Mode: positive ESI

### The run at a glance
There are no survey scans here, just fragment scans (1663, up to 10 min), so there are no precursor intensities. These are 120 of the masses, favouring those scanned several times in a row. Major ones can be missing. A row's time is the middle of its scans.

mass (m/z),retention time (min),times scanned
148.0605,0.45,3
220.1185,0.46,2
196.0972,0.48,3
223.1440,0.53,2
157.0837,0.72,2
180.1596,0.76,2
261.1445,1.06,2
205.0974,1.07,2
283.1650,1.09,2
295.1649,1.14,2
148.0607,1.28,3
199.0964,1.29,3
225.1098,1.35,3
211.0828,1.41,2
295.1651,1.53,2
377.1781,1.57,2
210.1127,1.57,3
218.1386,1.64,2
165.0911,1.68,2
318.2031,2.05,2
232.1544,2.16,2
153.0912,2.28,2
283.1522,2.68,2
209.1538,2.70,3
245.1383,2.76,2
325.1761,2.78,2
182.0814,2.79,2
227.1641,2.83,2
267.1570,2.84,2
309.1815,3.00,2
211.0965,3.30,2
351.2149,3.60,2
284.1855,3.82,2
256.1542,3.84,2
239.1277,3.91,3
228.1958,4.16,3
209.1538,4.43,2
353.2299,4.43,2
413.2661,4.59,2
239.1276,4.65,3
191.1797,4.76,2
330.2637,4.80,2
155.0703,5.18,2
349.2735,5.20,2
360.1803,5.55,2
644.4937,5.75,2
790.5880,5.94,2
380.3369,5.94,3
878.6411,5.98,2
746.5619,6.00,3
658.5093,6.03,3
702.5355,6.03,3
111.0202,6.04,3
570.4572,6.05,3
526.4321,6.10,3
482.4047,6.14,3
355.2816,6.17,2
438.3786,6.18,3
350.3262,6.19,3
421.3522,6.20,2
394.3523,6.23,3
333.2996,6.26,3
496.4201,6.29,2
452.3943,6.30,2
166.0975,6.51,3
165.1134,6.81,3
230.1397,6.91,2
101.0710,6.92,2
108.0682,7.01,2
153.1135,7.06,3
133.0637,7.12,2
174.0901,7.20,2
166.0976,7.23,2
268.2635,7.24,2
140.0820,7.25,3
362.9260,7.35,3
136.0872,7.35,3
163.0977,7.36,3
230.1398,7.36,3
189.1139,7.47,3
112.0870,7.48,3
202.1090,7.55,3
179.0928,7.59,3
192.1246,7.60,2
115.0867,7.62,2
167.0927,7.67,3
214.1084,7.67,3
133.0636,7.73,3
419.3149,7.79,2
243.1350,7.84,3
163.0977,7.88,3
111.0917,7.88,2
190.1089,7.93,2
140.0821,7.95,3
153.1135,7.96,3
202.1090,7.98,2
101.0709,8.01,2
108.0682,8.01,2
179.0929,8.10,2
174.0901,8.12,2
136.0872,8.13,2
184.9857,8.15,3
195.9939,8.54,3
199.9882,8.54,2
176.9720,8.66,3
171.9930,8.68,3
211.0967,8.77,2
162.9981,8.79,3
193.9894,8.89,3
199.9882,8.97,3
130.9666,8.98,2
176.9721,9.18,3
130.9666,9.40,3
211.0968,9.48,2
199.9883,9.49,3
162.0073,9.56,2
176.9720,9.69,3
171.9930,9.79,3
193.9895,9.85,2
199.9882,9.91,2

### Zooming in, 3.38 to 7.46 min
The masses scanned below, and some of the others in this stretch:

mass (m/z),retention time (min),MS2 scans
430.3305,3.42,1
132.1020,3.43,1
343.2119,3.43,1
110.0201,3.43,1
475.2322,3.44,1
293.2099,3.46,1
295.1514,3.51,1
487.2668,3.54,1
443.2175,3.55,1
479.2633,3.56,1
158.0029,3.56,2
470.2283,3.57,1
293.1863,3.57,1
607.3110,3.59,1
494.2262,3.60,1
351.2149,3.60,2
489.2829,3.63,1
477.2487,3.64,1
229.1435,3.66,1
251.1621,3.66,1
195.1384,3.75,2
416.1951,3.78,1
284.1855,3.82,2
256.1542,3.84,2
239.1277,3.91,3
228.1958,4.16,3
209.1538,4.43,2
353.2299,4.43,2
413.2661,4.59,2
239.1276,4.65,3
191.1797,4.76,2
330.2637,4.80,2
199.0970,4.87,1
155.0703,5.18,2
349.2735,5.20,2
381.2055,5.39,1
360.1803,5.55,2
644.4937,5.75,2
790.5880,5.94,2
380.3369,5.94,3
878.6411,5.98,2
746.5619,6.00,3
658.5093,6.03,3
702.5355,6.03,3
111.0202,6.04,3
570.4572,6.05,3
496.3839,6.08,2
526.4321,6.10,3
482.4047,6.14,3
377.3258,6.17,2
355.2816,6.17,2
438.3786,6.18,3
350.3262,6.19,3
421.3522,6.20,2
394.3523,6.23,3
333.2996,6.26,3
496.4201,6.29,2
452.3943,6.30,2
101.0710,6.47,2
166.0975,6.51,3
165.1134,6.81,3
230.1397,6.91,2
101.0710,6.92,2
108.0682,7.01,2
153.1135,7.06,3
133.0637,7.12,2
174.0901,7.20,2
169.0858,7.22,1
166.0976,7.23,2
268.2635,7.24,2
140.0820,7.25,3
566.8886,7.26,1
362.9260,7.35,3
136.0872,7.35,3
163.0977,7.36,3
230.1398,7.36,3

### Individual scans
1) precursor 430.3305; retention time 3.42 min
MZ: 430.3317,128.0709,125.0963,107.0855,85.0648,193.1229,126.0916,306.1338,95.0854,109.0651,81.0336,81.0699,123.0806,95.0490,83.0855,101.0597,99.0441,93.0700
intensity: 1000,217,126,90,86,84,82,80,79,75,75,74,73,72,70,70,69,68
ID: Best ion formula, uncertain: C27H44NO3+. This scan alone may not settle the call. Estimated probability 0.84.
Annotated peaks: 81.0336: C5H5O+ | 81.0699: C6H9+ | 83.0855: C6H11+ | 85.0648: C5H9O+ | 93.0700: C7H9+ | 95.0490: C6H7O+ | 95.0854: C7H11+ | 99.0441: C5H7O2+ | 101.0597: C5H9O2+ | 107.0855: C8H11+ | 109.0651: C7H9O+ | 123.0806: C8H11O+ | 125.0963: C8H13O+ | 126.0916: C7H12NO+ | 128.0709: C6H10NO2+ | 193.1229: C12H17O2+ | 430.3317: C27H44NO3+ precursor

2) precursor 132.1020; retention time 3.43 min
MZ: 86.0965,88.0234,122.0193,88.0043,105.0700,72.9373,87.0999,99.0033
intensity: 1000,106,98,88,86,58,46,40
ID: [M+H]+ of C6H13NO2; a weak lead is Leucine, CC(C)CC(N)C(=O)O or something close to it. Estimated probability 0.66. Class: Carboxylic acids and derivatives.
Annotated peaks: 86.0965: C5H12N+ (loss of CH2O2)

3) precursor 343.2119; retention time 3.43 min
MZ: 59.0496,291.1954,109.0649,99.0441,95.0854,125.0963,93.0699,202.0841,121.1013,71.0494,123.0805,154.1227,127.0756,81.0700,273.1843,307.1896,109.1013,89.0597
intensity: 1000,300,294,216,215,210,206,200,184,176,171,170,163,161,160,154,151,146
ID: By mass alone: 154.1227 C9H16NO+, 127.0756 C7H11O2+, 125.0963 C8H13O+, 123.0805 C8H11O+, 121.1013 C9H13+, 109.1013 C8H13+, 109.0649 C7H9O+, 99.0441 C5H7O2+, 95.0854 C7H11+, 93.0699 C7H9+, 89.0597 C4H9O2+, 81.0700 C6H9+, 71.0494 C4H7O+, 59.0496 C3H7O+.

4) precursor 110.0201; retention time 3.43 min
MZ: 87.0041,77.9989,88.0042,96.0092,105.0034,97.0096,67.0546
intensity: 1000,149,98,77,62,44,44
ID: Likely inorganic or metal-containing ion. Estimated probability 0.91.

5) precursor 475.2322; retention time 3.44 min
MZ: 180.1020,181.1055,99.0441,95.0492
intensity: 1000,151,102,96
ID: Ion formula C26H35O8+; adduct and structure open. This scan alone may not settle the call. Much of the strong signal is not assigned to this ion.

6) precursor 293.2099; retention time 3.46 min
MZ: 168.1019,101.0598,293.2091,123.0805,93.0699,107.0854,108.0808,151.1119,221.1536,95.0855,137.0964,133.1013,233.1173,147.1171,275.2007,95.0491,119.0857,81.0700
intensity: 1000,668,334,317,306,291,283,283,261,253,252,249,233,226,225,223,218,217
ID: C18H29O3+; most likely C18H28O3 as [M+H]+. No structure assigned. Estimated probability 0.71.
Annotated peaks: 81.0700: C6H9+ | 93.0699: C7H9+ | 95.0491: C6H7O+ | 95.0855: C7H11+ | 101.0598: C5H9O2+ | 107.0854: C8H11+ | 119.0857: C9H11+ | 123.0805: C8H11O+ | 133.1013: C10H13+ | 137.0964: C9H13O+ | 147.1171: C11H15+ | 151.1119: C10H15O+ | 221.1536: C14H21O2+ (loss of C4H8O) | 275.2007: C18H27O2+ (loss of H2O) | 293.2091: C18H29O3+ precursor

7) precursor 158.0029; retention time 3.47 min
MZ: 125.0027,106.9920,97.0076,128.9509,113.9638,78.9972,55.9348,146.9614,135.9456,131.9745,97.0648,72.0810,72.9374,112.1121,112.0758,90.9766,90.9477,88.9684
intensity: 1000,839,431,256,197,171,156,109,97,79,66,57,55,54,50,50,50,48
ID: Not annotated.

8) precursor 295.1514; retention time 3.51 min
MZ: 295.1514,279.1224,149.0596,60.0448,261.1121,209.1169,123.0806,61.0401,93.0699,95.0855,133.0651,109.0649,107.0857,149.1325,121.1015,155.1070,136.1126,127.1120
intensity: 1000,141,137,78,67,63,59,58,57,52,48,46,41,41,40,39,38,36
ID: Ion formula C14H24NaO5+; adduct and structure open. Another ion of the same compound would help confirm this. Estimated probability 0.97.
Annotated peaks: 93.0699: C7H9+ | 95.0855: C7H11+ | 107.0857: C8H11+ | 109.0649: C7H9O+ | 121.1015: C9H13+ | 123.0806: C8H11O+ | 127.1120: C8H15O+ | 133.0651: C9H9O+ | 149.0596: C9H9O2+ | 149.1325: C11H17+ | 155.1070: C9H15O2+ | 209.1169: C12H17O3+ | 295.1514: C14H24NaO5+ precursor

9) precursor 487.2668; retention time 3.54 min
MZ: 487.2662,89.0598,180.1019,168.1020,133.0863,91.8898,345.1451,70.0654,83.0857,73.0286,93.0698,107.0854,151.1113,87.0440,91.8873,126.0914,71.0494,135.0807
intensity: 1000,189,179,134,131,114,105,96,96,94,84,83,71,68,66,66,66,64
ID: By mass alone: 135.0807 C9H11O+, 133.0863 C6H13O3+, 126.0914 C7H12NO+, 107.0854 C8H11+, 93.0698 C7H9+, 89.0598 C4H9O2+, 87.0440 C4H7O2+, 83.0857 C6H11+, 73.0286 C3H5O2+, 71.0494 C4H7O+, 70.0654 C4H8N+.

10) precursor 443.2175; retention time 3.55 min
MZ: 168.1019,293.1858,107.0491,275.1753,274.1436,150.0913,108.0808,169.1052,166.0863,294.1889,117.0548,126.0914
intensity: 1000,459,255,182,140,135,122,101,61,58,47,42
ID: Best ion formula, uncertain: C24H31N2O6+. Estimated probability 0.63.
Annotated peaks: 107.0491: C7H7O+ | 108.0808: C7H10N+ | 117.0548: C5H9O3+ | 126.0914: C7H12NO+ | 150.0913: C9H12NO+ | 166.0863: C9H12NO2+ | 168.1019: C9H14NO2+ | 274.1436: C16H20NO3+ | 275.1753: C16H23N2O2+ | 293.1858: C16H25N2O3+

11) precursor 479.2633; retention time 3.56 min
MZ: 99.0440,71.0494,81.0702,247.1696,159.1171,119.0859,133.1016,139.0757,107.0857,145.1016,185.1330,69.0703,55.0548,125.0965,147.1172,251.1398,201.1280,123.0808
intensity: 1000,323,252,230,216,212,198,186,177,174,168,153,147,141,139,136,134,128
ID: Best ion formula, uncertain: C26H39O8+. Estimated probability 0.78.
Annotated peaks: 55.0548: C4H7+ | 69.0703: C5H9+ | 71.0494: C4H7O+ | 81.0702: C6H9+ | 99.0440: C5H7O2+ | 107.0857: C8H11+ | 119.0859: C9H11+ | 123.0808: C8H11O+ | 125.0965: C8H13O+ | 133.1016: C10H13+ | 139.0757: C8H11O2+ | 145.1016: C11H13+ | 147.1172: C11H15+ | 159.1171: C12H15+ | 185.1330: C14H17+ | 201.1280: C14H17O+ | 247.1696: C16H23O2+

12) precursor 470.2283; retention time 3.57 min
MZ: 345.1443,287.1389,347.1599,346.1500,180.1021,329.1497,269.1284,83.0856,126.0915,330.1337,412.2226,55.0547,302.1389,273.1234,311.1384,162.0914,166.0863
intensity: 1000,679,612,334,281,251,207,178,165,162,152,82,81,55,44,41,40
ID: Best ion formula, uncertain: C25H32N3O6+. Estimated probability 0.67.
Annotated peaks: 55.0547: C4H7+ | 83.0856: C6H11+ | 126.0915: C7H12NO+ | 162.0914: C10H12NO+ | 166.0863: C9H12NO2+ | 180.1021: C10H14NO2+ | 269.1284: C16H17N2O2+ | 273.1234: C15H17N2O3+ | 287.1389: C16H19N2O3+ | 302.1389: C17H20NO4+ | 311.1384: C18H19N2O3+ | 329.1497: C18H21N2O4+ | 330.1337: C18H20NO5+ | 345.1443: C18H21N2O5+ | 347.1599: C18H23N2O5+ | 412.2226: C23H30N3O4+ (loss of C2H2O2)

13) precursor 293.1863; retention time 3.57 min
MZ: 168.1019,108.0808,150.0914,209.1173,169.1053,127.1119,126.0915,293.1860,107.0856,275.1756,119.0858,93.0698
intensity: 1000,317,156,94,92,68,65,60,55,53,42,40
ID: Ion formula C16H25N2O3+; adduct and structure open. This scan alone may not settle the call. Estimated probability 0.95.
Annotated peaks: 93.0698: C7H9+ | 107.0856: C8H11+ | 108.0808: C7H10N+ | 119.0858: C9H11+ | 126.0915: C7H12NO+ | 127.1119: C8H15O+ | 150.0914: C9H12NO+ | 168.1019: C9H14NO2+ | 209.1173: C12H17O3+ (loss of C4H8N2) | 275.1756: C16H23N2O2+ (loss of H2O) | 293.1860: C16H25N2O3+ precursor

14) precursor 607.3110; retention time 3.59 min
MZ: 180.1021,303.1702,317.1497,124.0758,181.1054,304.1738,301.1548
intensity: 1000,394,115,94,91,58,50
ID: Best ion formula, uncertain: C33H43N4O7+. Estimated probability 0.89. Class: Tetrapyrroles and derivatives.
Annotated peaks: 124.0758: C7H10NO+ | 180.1021: C10H14NO2+ | 301.1548: C17H21N2O3+ | 303.1702: C17H23N2O3+ | 317.1497: C17H21N2O4+

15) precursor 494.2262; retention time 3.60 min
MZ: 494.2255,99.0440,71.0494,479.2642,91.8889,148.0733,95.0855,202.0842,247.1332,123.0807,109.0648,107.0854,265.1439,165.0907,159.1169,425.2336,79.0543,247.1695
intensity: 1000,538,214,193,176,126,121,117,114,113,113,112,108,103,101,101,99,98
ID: C25H33N3NaO6+; most likely C25H33N3O6 as [M+Na]+. No structure assigned. Another ion of the same compound would help confirm this. Estimated probability 0.79.
Annotated peaks: 71.0494: C4H7O+ | 79.0543: C6H7+ | 95.0855: C7H11+ | 99.0440: C5H7O2+ | 107.0854: C8H11+ | 109.0648: C7H9O+ | 123.0807: C8H11O+ | 148.0733: C7H11NNaO+ | 159.1169: C12H15+ | 165.0907: C10H13O2+ | 202.0842: C10H13NNaO2+ | 247.1332: C15H19O3+ | 247.1695: C16H23O2+ | 265.1439: C15H21O4+ | 494.2255: C25H33N3NaO6+ precursor

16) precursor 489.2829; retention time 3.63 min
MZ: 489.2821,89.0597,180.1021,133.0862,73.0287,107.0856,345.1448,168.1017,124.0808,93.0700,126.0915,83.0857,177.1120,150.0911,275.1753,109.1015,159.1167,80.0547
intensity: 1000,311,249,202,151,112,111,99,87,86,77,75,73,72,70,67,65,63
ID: Best ion formula, uncertain: C26H42NaO7+. This scan alone may not settle the call.

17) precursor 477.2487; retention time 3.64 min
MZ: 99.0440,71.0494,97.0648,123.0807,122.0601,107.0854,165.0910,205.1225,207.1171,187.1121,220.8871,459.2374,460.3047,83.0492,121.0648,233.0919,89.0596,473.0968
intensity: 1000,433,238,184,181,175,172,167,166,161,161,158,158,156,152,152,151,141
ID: Neutral losses: H2O to 459.2374. By mass alone: 123.0807 C8H11O+, 122.0601 C7H8NO+, 121.0648 C8H9O+, 107.0854 C8H11+, 99.0440 C5H7O2+, 97.0648 C6H9O+, 89.0596 C4H9O2+, 83.0492 C5H7O+, 71.0494 C4H7O+.

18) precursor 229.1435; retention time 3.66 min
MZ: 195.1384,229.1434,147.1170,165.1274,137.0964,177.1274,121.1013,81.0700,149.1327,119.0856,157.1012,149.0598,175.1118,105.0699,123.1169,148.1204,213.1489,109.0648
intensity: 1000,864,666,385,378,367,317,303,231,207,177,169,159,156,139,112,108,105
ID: Ion formula C12H21O4+; adduct and structure open. Estimated probability 1.00.
Annotated peaks: 81.0700: C6H9+ | 105.0699: C8H9+ | 109.0648: C7H9O+ | 119.0856: C9H11+ | 121.1013: C9H13+ | 123.1169: C9H15+ | 137.0964: C9H13O+ (loss of C3H8O3) | 147.1170: C11H15+ | 149.0598: C9H9O2+ | 149.1327: C11H17+ (loss of CH4O4) | 157.1012: C12H13+ | 165.1274: C11H17O+ (loss of CH2O2 + H2O) | 175.1118: C12H15O+ (loss of 3 H2O) | 229.1434: C12H21O4+ precursor

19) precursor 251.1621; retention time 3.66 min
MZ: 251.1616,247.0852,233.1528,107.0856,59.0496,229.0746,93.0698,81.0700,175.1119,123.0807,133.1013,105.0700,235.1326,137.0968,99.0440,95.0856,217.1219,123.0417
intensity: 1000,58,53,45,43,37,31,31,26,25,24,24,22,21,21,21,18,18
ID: Best ion formula, uncertain: C13H24NaO3+. This scan alone may not settle the call. Estimated probability 0.73.
Annotated peaks: 59.0496: C3H7O+ | 81.0700: C6H9+ | 93.0698: C7H9+ | 95.0856: C7H11+ | 99.0440: C5H7O2+ | 105.0700: C8H9+ | 107.0856: C8H11+ | 123.0417: C5H8NaO2+ | 123.0807: C8H11O+ | 133.1013: C10H13+ | 137.0968: C9H13O+ | 251.1616: C13H24NaO3+ precursor

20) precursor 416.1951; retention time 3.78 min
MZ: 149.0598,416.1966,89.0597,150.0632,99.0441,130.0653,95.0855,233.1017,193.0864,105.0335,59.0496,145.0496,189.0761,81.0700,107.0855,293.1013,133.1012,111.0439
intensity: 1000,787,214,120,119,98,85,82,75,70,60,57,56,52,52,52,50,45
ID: By mass alone: 145.0496 C6H9O4+, 130.0653 C9H8N+, 107.0855 C8H11+, 99.0441 C5H7O2+, 95.0855 C7H11+, 89.0597 C4H9O2+, 81.0700 C6H9+, 59.0496 C3H7O+.

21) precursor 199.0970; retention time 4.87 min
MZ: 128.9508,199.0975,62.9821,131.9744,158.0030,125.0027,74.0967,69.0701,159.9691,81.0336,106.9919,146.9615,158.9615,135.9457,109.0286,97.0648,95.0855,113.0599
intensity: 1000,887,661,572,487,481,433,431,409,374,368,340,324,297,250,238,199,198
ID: Best ion formula, uncertain: C10H15O4+. The call may need more than this one scan. Much of the strong signal is not assigned to this ion.

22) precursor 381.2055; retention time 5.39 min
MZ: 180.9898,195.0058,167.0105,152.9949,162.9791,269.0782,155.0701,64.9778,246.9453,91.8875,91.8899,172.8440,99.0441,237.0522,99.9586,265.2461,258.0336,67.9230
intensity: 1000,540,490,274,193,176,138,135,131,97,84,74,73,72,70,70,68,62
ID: Best ion formula, uncertain: C17H34O7P+. Estimated probability 0.51.
Annotated peaks: 99.0441: C5H7O2+ | 152.9949: C3H6O5P+ | 155.0701: C8H11O3+ | 162.9791: C4H4O5P+ | 167.0105: C4H8O5P+ | 180.9898: C4H6O6P+ | 195.0058: C5H8O6P+ | 237.0522: C8H14O6P+ | 269.0782: C9H18O7P+

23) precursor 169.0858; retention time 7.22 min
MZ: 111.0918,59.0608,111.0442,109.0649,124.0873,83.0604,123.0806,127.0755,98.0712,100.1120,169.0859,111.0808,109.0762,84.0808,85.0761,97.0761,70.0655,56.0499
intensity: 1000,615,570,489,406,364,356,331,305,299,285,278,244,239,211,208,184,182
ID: Neutral losses: C2H2O to 127.0755, CH2O2 to 123.0806, C2H4O2 to 109.0649. By mass alone: 127.0755 C7H11O2+, 124.0873 C6H10N3+, 123.0806 C8H11O+, 111.0918 C6H11N2+, 111.0808 C7H11O+, 111.0442 C6H7O2+, 109.0762 C6H9N2+, 109.0649 C7H9O+, 98.0712 C4H8N3+, 97.0761 C5H9N2+, 59.0608 C2H7N2+.

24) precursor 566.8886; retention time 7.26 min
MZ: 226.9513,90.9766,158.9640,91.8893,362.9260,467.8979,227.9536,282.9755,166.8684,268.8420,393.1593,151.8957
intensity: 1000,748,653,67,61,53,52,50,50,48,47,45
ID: Likely salt cluster ion. Estimated probability 0.80.

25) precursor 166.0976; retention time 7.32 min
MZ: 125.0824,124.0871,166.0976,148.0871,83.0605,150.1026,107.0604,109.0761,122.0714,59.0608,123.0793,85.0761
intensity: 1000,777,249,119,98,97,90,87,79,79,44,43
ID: C8H12N3O+; most likely C8H11N3O as [M+H]+. No structure assigned.

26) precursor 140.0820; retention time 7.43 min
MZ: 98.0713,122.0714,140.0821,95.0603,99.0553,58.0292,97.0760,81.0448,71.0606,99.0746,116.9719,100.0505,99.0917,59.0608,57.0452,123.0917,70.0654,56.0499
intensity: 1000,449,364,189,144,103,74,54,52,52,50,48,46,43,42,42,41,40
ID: C6H10N3O+; most likely C6H9N3O as [M+H]+. No structure assigned. Estimated probability 0.85.
Annotated peaks: 56.0499: C3H6N+ (loss of C3H4N2O) | 57.0452: C2H5N2+ (loss of C4H5NO) | 58.0292: C2H4NO+ (loss of C4H6N2) | 59.0608: C2H7N2+ (loss of C4H3NO) | 70.0654: C4H8N+ (loss of C2H2N2O) | 71.0606: C3H7N2+ (loss of C3H3NO) | 81.0448: C4H5N2+ (loss of C2H5NO) | 95.0603: C5H7N2+ (loss of CH3NO) | 97.0760: C5H9N2+ (loss of HNCO) | 98.0713: C4H8N3+ (loss of C2H2O) | 99.0553: C4H7N2O+ (loss of C2H3N) | 100.0505: C3H6N3O+ (loss of C3H4) | 122.0714: C6H8N3+ (loss of H2O) | 140.0821: C6H10N3O+ precursor

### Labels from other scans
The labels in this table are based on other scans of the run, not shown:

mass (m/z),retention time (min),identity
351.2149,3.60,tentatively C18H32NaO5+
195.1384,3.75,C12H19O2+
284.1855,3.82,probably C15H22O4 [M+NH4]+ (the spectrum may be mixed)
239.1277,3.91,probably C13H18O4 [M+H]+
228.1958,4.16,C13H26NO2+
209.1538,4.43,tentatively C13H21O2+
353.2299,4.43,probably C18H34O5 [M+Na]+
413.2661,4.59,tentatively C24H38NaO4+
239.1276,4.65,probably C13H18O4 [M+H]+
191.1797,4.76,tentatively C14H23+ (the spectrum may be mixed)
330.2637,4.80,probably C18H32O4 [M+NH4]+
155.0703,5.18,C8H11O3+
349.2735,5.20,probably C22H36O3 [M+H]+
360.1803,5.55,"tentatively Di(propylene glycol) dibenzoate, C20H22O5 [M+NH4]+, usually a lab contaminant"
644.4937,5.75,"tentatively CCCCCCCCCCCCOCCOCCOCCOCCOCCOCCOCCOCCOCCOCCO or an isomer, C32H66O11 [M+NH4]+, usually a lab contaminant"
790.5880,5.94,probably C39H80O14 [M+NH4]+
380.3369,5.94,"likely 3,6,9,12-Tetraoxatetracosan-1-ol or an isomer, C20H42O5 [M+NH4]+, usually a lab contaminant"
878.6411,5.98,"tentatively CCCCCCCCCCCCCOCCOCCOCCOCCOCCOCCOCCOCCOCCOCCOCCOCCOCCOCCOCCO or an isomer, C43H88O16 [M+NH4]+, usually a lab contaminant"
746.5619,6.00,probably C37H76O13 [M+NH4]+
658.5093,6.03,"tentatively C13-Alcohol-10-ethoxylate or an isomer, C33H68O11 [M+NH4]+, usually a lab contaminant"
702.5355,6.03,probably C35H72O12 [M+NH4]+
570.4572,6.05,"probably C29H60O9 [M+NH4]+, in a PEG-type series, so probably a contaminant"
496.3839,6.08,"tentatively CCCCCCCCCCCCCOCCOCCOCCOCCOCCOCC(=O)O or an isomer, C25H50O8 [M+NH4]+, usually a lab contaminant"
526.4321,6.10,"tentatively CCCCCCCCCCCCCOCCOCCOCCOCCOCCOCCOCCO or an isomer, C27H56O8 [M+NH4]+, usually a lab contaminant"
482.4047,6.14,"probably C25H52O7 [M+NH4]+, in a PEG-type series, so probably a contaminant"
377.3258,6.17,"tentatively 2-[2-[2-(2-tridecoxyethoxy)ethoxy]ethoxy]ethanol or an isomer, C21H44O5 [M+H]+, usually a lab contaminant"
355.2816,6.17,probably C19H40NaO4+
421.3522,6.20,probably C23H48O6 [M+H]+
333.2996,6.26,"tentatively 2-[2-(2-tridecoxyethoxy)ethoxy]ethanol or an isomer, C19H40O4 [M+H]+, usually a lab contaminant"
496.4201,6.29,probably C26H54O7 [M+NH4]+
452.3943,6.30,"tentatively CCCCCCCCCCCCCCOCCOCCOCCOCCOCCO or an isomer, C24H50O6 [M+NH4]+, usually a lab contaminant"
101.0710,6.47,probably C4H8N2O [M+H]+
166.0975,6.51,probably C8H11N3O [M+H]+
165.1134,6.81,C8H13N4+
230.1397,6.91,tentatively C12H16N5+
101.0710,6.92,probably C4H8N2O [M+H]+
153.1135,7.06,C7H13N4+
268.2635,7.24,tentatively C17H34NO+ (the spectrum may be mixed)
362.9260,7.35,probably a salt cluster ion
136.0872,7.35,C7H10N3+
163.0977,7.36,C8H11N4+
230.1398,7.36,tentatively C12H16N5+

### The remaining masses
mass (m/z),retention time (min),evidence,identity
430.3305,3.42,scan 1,tentatively C27H44NO3+
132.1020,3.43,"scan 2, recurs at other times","tentatively Leucine or an isomer, C6H13NO2 [M+H]+ (perhaps background, or a peak's tail)"
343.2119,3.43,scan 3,unlabelled
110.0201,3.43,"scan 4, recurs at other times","probably an inorganic or metal-containing ion (perhaps background, or a peak's tail)"
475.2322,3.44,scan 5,probably C26H35O8+ (the spectrum may be mixed)
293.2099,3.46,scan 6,probably C18H28O3 [M+H]+
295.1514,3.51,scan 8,probably C14H24NaO5+
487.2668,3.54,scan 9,unlabelled
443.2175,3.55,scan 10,tentatively C24H31N2O6+
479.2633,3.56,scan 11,tentatively C26H39O8+
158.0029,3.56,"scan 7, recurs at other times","unlabelled (perhaps background, or a peak's tail)"
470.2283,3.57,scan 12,tentatively C25H32N3O6+
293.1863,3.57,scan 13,probably C16H25N2O3+
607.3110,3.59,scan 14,tentatively C33H43N4O7+
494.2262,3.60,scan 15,probably C25H33N3O6 [M+Na]+
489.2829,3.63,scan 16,tentatively C26H42NaO7+
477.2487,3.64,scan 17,unlabelled
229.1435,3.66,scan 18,C12H21O4+
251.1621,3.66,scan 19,tentatively C13H24NaO3+
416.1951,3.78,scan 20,unlabelled
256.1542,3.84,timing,probably [M+NH4]+ of the molecule that gives 239.1277 (C13H18O4)
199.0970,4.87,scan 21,tentatively C10H15O4+ (the spectrum may be mixed)
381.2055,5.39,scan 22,tentatively C17H34O7P+
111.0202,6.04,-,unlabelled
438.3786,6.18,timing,probably [M+NH4]+ of the molecule that gives 421.3522 (C23H48O6)
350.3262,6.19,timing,"probably [M+NH4]+ of the molecule that gives 333.2996 (tentatively 2-[2-(2-tridecoxyethoxy)ethoxy]ethanol or an isomer), usually a lab contaminant"
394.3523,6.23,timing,"probably [M+NH4]+ of the molecule that gives 377.3258 (C21H44O5), usually a lab contaminant"
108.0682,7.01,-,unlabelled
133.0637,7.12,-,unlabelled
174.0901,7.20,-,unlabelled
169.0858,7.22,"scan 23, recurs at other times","unlabelled (perhaps background, or a peak's tail)"
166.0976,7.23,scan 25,probably C8H11N3O [M+H]+
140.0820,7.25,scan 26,probably C6H9N3O [M+H]+
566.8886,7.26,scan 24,probably a salt cluster ion

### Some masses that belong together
- At 3.91 min, 2 masses probably come from one molecule, C13H18O4: 239.1277 [M+H]+ and 256.1542 [M+NH4]+.
- At 6.17 min, 2 masses probably come from one molecule, tentatively 2-[2-[2-(2-tridecoxyethoxy)ethoxy]ethoxy]ethanol or an isomer (C21H44O5), usually a lab contaminant: 377.3258 [M+H]+ and 394.3523 [M+NH4]+.
- At 6.20 min, 2 masses probably come from one molecule, C23H48O6: 421.3522 [M+H]+ and 438.3786 [M+NH4]+.
- At 6.26 min, 2 masses probably come from one molecule, tentatively 2-[2-(2-tridecoxyethoxy)ethoxy]ethanol or an isomer (C19H40O4), usually a lab contaminant: 333.2996 [M+H]+ and 350.3262 [M+NH4]+.